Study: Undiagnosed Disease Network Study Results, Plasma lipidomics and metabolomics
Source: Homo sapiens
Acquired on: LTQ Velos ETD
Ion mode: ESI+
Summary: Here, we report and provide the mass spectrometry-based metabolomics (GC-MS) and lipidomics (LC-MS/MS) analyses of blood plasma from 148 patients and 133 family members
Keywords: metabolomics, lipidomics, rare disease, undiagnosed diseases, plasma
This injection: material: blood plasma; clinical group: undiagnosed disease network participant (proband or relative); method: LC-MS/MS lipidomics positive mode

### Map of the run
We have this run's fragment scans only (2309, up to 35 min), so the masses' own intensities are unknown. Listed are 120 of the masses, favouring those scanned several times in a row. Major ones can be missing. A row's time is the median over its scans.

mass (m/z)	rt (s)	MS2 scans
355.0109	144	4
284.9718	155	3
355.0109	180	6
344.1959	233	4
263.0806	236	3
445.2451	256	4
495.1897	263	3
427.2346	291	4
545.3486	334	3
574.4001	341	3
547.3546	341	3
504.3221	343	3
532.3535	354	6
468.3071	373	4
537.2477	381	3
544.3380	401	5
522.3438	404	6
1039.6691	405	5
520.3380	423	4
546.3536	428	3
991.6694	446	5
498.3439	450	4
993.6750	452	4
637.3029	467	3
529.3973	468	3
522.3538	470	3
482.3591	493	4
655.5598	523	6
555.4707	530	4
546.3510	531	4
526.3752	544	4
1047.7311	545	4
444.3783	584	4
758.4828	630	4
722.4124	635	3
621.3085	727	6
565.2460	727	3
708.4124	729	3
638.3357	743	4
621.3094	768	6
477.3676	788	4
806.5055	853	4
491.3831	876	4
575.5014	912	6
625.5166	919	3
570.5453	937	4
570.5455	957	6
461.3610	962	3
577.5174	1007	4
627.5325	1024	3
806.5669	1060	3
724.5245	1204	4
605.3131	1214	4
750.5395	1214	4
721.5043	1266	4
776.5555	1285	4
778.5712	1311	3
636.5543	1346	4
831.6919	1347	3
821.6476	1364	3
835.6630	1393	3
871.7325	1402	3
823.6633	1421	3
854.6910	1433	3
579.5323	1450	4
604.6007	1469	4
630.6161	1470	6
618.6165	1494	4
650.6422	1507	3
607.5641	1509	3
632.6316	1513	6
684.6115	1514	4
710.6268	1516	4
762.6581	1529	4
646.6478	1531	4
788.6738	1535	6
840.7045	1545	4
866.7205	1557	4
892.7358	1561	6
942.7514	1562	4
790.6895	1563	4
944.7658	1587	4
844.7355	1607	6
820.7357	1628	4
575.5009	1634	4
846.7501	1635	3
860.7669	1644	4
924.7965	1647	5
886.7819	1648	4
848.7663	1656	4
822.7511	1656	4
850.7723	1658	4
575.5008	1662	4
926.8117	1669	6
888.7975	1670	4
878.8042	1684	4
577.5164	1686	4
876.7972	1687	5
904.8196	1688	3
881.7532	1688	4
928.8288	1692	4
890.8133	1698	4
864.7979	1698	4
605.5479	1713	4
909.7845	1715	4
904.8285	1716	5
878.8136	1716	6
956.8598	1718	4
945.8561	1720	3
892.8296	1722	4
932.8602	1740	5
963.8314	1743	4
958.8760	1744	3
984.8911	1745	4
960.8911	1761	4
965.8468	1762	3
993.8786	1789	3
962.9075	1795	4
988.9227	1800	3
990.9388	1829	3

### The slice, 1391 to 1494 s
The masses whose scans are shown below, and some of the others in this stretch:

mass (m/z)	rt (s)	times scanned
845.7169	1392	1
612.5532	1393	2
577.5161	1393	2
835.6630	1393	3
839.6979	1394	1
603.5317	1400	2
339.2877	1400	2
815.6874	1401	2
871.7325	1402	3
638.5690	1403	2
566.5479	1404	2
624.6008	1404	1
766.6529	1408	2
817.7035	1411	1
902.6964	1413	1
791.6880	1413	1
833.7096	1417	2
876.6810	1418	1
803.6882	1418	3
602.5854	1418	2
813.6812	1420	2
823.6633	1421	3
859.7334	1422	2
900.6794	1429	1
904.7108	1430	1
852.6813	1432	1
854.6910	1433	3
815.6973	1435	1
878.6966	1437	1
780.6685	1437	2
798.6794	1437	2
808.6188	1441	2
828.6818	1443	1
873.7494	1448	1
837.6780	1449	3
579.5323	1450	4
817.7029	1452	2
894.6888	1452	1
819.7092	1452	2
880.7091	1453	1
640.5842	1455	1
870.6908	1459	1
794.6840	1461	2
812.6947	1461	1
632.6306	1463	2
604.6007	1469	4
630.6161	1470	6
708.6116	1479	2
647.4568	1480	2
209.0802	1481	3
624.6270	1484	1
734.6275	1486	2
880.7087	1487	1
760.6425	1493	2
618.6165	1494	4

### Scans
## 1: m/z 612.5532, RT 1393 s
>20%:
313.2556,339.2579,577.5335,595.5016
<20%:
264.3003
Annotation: The ion is C37H74NO5+. Some main peaks are unassigned, so the spectrum may be mixed.

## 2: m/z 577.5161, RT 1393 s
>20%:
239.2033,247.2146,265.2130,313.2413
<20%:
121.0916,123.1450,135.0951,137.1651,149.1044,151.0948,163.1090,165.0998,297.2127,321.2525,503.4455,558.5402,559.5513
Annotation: Ion formula probably C37H69O4+. A better scan would help confirm this.

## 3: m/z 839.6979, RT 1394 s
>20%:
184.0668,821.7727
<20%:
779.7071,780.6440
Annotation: Ion formula probably C49H96N2O6P+. A better scan would help confirm this. Some main peaks are unassigned, so the spectrum may be mixed.

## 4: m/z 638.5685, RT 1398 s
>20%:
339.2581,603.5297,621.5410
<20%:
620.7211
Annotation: The ion is C39H76NO5+. A better scan would help confirm this.

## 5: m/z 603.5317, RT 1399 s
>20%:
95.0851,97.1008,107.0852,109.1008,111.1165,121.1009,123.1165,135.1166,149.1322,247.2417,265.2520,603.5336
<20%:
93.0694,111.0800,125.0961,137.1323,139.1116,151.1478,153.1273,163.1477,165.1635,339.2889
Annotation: The ion is C39H71O4+. Likely class: Glycerolipids.
Peaks:
603.5336 C39H71O4+ (precursor)
339.2889 C21H39O3+
265.2520 C18H33O+
247.2417 C18H31+
165.1635 C12H21+
163.1477 C12H19+
153.1273 C10H17O+
151.1478 C11H19+
149.1322 C11H17+
139.1116 C9H15O+
137.1323 C10H17+
135.1166 C10H15+
125.0961 C8H13O+
123.1165 C9H15+
121.1009 C9H13+
111.1165 C8H15+
111.0800 C7H11O+
109.1008 C8H13+
107.0852 C8H11+
97.1008 C7H13+
95.0851 C7H11+
93.0694 C7H9+

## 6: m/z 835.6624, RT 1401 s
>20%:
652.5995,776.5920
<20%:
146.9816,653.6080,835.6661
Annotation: Lipid SM 42:2;O2 (C47H93N2O6P, [M+Na]+); chains and positions are not fixed.
Peaks:
835.6661 C47H93N2NaO6P+ (precursor)
776.5920 C44H84NNaO6P+
146.9816 C2H5NaO4P+

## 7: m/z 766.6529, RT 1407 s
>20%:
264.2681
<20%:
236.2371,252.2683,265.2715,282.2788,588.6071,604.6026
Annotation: C46H88NO7+; most likely C46H89NO8 as [M+H-H2O]+. No structure assigned. Likely class: Sphingolipids.
Peaks:
588.6071 C40H78NO+
282.2788 C18H36NO+
264.2681 C18H34N+
252.2683 C17H34N+

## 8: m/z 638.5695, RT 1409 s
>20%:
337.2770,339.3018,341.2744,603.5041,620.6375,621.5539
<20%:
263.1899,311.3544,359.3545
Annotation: Ion formula probably C39H76NO5+. Some main peaks are unassigned, so the spectrum may be mixed.

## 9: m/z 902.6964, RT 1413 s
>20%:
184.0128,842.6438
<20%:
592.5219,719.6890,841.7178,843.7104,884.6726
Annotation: Likely the lipid PC O-46:7 (C54H96NO7P, [M+H]+). A better scan would help confirm this.
Peaks:
842.6438 C51H89NO6P+
719.6890 C47H91O4+

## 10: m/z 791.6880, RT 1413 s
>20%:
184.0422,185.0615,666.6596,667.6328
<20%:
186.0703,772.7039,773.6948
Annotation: Ion formula probably C45H94N2O6P+. What was isolated is the M+2 isotope of that ion.

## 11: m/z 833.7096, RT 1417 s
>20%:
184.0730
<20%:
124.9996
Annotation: C47H98N2O7P+; most likely C47H97N2O7P as [M+H]+. No structure assigned. A better scan would help confirm this.
Peaks:
184.0730 C5H15NO4P+

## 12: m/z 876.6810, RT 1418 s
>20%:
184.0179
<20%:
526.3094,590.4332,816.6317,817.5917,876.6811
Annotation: Ion formula probably C52H95NO7P+. A better scan would help confirm this. Some main peaks are unassigned, so the spectrum may be mixed.

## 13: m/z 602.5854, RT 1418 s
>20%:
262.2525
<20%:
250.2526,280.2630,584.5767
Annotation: A weak lead: Cer 40:2;O2, C40H77NO3, [M+H-H2O]+.
Peaks:
280.2630 C18H34NO+
262.2525 C18H32N+
250.2526 C17H32N+

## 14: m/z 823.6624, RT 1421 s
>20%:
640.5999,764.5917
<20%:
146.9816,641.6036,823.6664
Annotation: C46H93N2NaO6P+; most likely C46H93N2O6P as [M+Na]+. No structure assigned.
Peaks:
823.6664 C46H93N2NaO6P+ (precursor)
764.5917 C43H84NNaO6P+
146.9816 C2H5NaO4P+

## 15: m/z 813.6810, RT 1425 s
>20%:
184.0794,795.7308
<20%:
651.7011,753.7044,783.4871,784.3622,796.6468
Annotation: The ion is C47H94N2O6P+. A better scan would help confirm this. Some main peaks are unassigned, so the spectrum may be mixed.

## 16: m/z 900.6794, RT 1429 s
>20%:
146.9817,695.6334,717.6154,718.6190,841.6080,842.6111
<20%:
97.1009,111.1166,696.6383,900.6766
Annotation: C52H96NNaO7P+; most likely C52H96NO7P as [M+Na]+. No structure assigned. Likely class: Glycerophospholipids.
Peaks:
900.6766 C52H96NNaO7P+ (precursor)
841.6080 C49H87NaO7P+
695.6334 C47H83O3+
146.9817 C2H5NaO4P+
111.1166 C8H15+
97.1009 C7H13+

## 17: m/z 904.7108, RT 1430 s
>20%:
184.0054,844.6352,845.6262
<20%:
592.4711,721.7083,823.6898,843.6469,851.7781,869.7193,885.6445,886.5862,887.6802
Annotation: Likely the lipid PC O-46:6 (C54H98NO7P, [M+H]+). A better scan would help confirm this.
Peaks:
844.6352 C51H89O7P+•
843.6469 C51H90NO6P+•
823.6898 C50H96O6P+
592.4711 C32H67NO6P+

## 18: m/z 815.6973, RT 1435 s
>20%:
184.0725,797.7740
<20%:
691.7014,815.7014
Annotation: Level 3: SM 42:1;O2 | C47H95N2O6P | [M+H]+.
Peaks:
815.7014 C47H96N2O6P+ (precursor)
184.0725 C5H15NO4P+

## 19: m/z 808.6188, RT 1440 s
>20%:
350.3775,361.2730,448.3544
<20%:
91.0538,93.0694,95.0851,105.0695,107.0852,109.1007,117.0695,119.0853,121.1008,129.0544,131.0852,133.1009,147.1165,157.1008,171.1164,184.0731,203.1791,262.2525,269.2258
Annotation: The ion is C47H87NO7P+. Likely class: Glycerophospholipids.
Peaks:
448.3544 C24H51NO4P+
361.2730 C23H37O3+
350.3775 C24H48N+
269.2258 C20H29+
262.2525 C18H32N+
203.1791 C15H23+
184.0731 C5H15NO4P+
171.1164 C13H15+
157.1008 C12H13+
147.1165 C11H15+
133.1009 C10H13+
131.0852 C10H11+
129.0544 C6H9O3+
121.1008 C9H13+
119.0853 C9H11+
117.0695 C9H9+
109.1007 C8H13+
107.0852 C8H11+
105.0695 C8H9+
95.0851 C7H11+
93.0694 C7H9+
91.0538 C7H7+

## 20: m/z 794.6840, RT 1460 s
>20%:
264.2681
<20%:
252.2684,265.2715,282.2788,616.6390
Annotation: C48H92NO7+; most likely C48H93NO8 as [M+H-H2O]+. No structure assigned. Likely class: Sphingolipids.
Peaks:
616.6390 C42H82NO+
282.2788 C18H36NO+
264.2681 C18H34N+
252.2684 C17H34N+

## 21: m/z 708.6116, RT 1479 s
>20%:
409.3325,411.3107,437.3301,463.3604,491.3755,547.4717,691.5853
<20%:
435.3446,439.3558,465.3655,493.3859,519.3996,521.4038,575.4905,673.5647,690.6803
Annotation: C43H82NO6+; most likely C43H78O6 as [M+NH4]+. No structure assigned.
Peaks:
691.5853 C43H79O6+
575.4905 C36H65NO4+•
547.4717 C35H63O4+
493.3859 C30H53O5+
435.3446 C27H47O4+
411.3107 C24H43O5+

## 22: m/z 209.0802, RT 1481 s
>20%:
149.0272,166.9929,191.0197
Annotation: Ion formula probably C11H13O4+. Some main peaks are unassigned, so the spectrum may be mixed.

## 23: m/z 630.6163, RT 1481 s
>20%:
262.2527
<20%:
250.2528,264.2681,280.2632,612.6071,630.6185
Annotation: A weak lead: Cer 42:2;O2, C42H81NO3, [M+H-H2O]+.
Peaks:
630.6185 C42H80NO2+ (precursor)
612.6071 C42H78NO+
280.2632 C18H34NO+
264.2681 C18H34N+
262.2527 C18H32N+
250.2528 C17H32N+

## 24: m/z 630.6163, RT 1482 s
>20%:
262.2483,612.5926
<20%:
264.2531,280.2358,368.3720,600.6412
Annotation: Ion formula probably C42H80NO2+. A better scan would help confirm this. Some main peaks are unassigned, so the spectrum may be mixed.

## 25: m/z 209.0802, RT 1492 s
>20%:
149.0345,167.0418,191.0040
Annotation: Ion formula probably C11H13O4+. Some main peaks are unassigned, so the spectrum may be mixed.

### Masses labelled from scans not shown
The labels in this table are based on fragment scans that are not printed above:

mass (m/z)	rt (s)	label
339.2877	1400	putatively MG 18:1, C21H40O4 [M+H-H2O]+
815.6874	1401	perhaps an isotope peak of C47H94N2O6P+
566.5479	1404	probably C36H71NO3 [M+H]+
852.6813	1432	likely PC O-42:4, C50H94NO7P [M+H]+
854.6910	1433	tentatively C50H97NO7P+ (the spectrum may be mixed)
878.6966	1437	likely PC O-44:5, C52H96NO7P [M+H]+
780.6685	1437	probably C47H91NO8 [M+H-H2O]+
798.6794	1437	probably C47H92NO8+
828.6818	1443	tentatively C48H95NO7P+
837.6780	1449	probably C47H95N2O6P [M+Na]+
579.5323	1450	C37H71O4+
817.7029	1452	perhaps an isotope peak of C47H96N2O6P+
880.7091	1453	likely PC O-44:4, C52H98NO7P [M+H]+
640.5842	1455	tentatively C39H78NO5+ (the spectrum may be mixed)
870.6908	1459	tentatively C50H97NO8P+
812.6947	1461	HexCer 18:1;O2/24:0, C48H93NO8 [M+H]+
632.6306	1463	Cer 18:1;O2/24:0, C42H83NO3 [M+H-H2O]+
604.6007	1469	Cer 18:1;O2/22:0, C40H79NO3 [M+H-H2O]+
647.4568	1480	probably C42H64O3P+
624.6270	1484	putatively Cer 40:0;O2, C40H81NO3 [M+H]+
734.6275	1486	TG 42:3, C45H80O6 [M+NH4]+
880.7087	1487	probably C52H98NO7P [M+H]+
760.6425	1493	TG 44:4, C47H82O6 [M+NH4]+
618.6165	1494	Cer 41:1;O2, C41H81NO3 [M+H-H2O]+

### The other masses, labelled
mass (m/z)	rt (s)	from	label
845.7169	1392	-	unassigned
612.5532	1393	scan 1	probably C37H74NO5+ (the spectrum may be mixed)
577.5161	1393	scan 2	tentatively C37H69O4+
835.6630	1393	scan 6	SM 42:2;O2, C47H93N2O6P [M+Na]+
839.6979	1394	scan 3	tentatively C49H96N2O6P+ (the spectrum may be mixed)
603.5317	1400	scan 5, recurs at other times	C39H71O4+ (perhaps background, or a peak's tail)
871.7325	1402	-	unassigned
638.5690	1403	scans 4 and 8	probably C39H76NO5+
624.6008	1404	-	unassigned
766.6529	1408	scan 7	probably C46H89NO8 [M+H-H2O]+
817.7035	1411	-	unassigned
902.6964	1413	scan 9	likely PC O-46:7, C54H96NO7P [M+H]+
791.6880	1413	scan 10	perhaps an isotope peak of C45H94N2O6P+
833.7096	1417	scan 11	probably C47H97N2O7P [M+H]+
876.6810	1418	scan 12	tentatively C52H95NO7P+ (the spectrum may be mixed)
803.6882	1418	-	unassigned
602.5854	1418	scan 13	tentatively Cer 40:2;O2, C40H77NO3 [M+H-H2O]+
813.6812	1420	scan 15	probably C47H94N2O6P+ (the spectrum may be mixed)
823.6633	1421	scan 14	probably C46H93N2O6P [M+Na]+
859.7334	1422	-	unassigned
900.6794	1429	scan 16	probably C52H96NO7P [M+Na]+
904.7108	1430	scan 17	likely PC O-46:6, C54H98NO7P [M+H]+
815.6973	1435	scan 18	SM 42:1;O2, C47H95N2O6P [M+H]+
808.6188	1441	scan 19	C47H87NO7P+
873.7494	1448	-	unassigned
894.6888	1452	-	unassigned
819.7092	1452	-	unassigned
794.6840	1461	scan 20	probably C48H93NO8 [M+H-H2O]+
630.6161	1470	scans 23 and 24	tentatively Cer 42:2;O2, C42H81NO3 [M+H-H2O]+
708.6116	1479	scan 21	probably C43H78O6 [M+NH4]+
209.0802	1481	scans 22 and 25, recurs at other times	tentatively C11H13O4+ (the spectrum may be mixed) (perhaps background, or a peak's tail)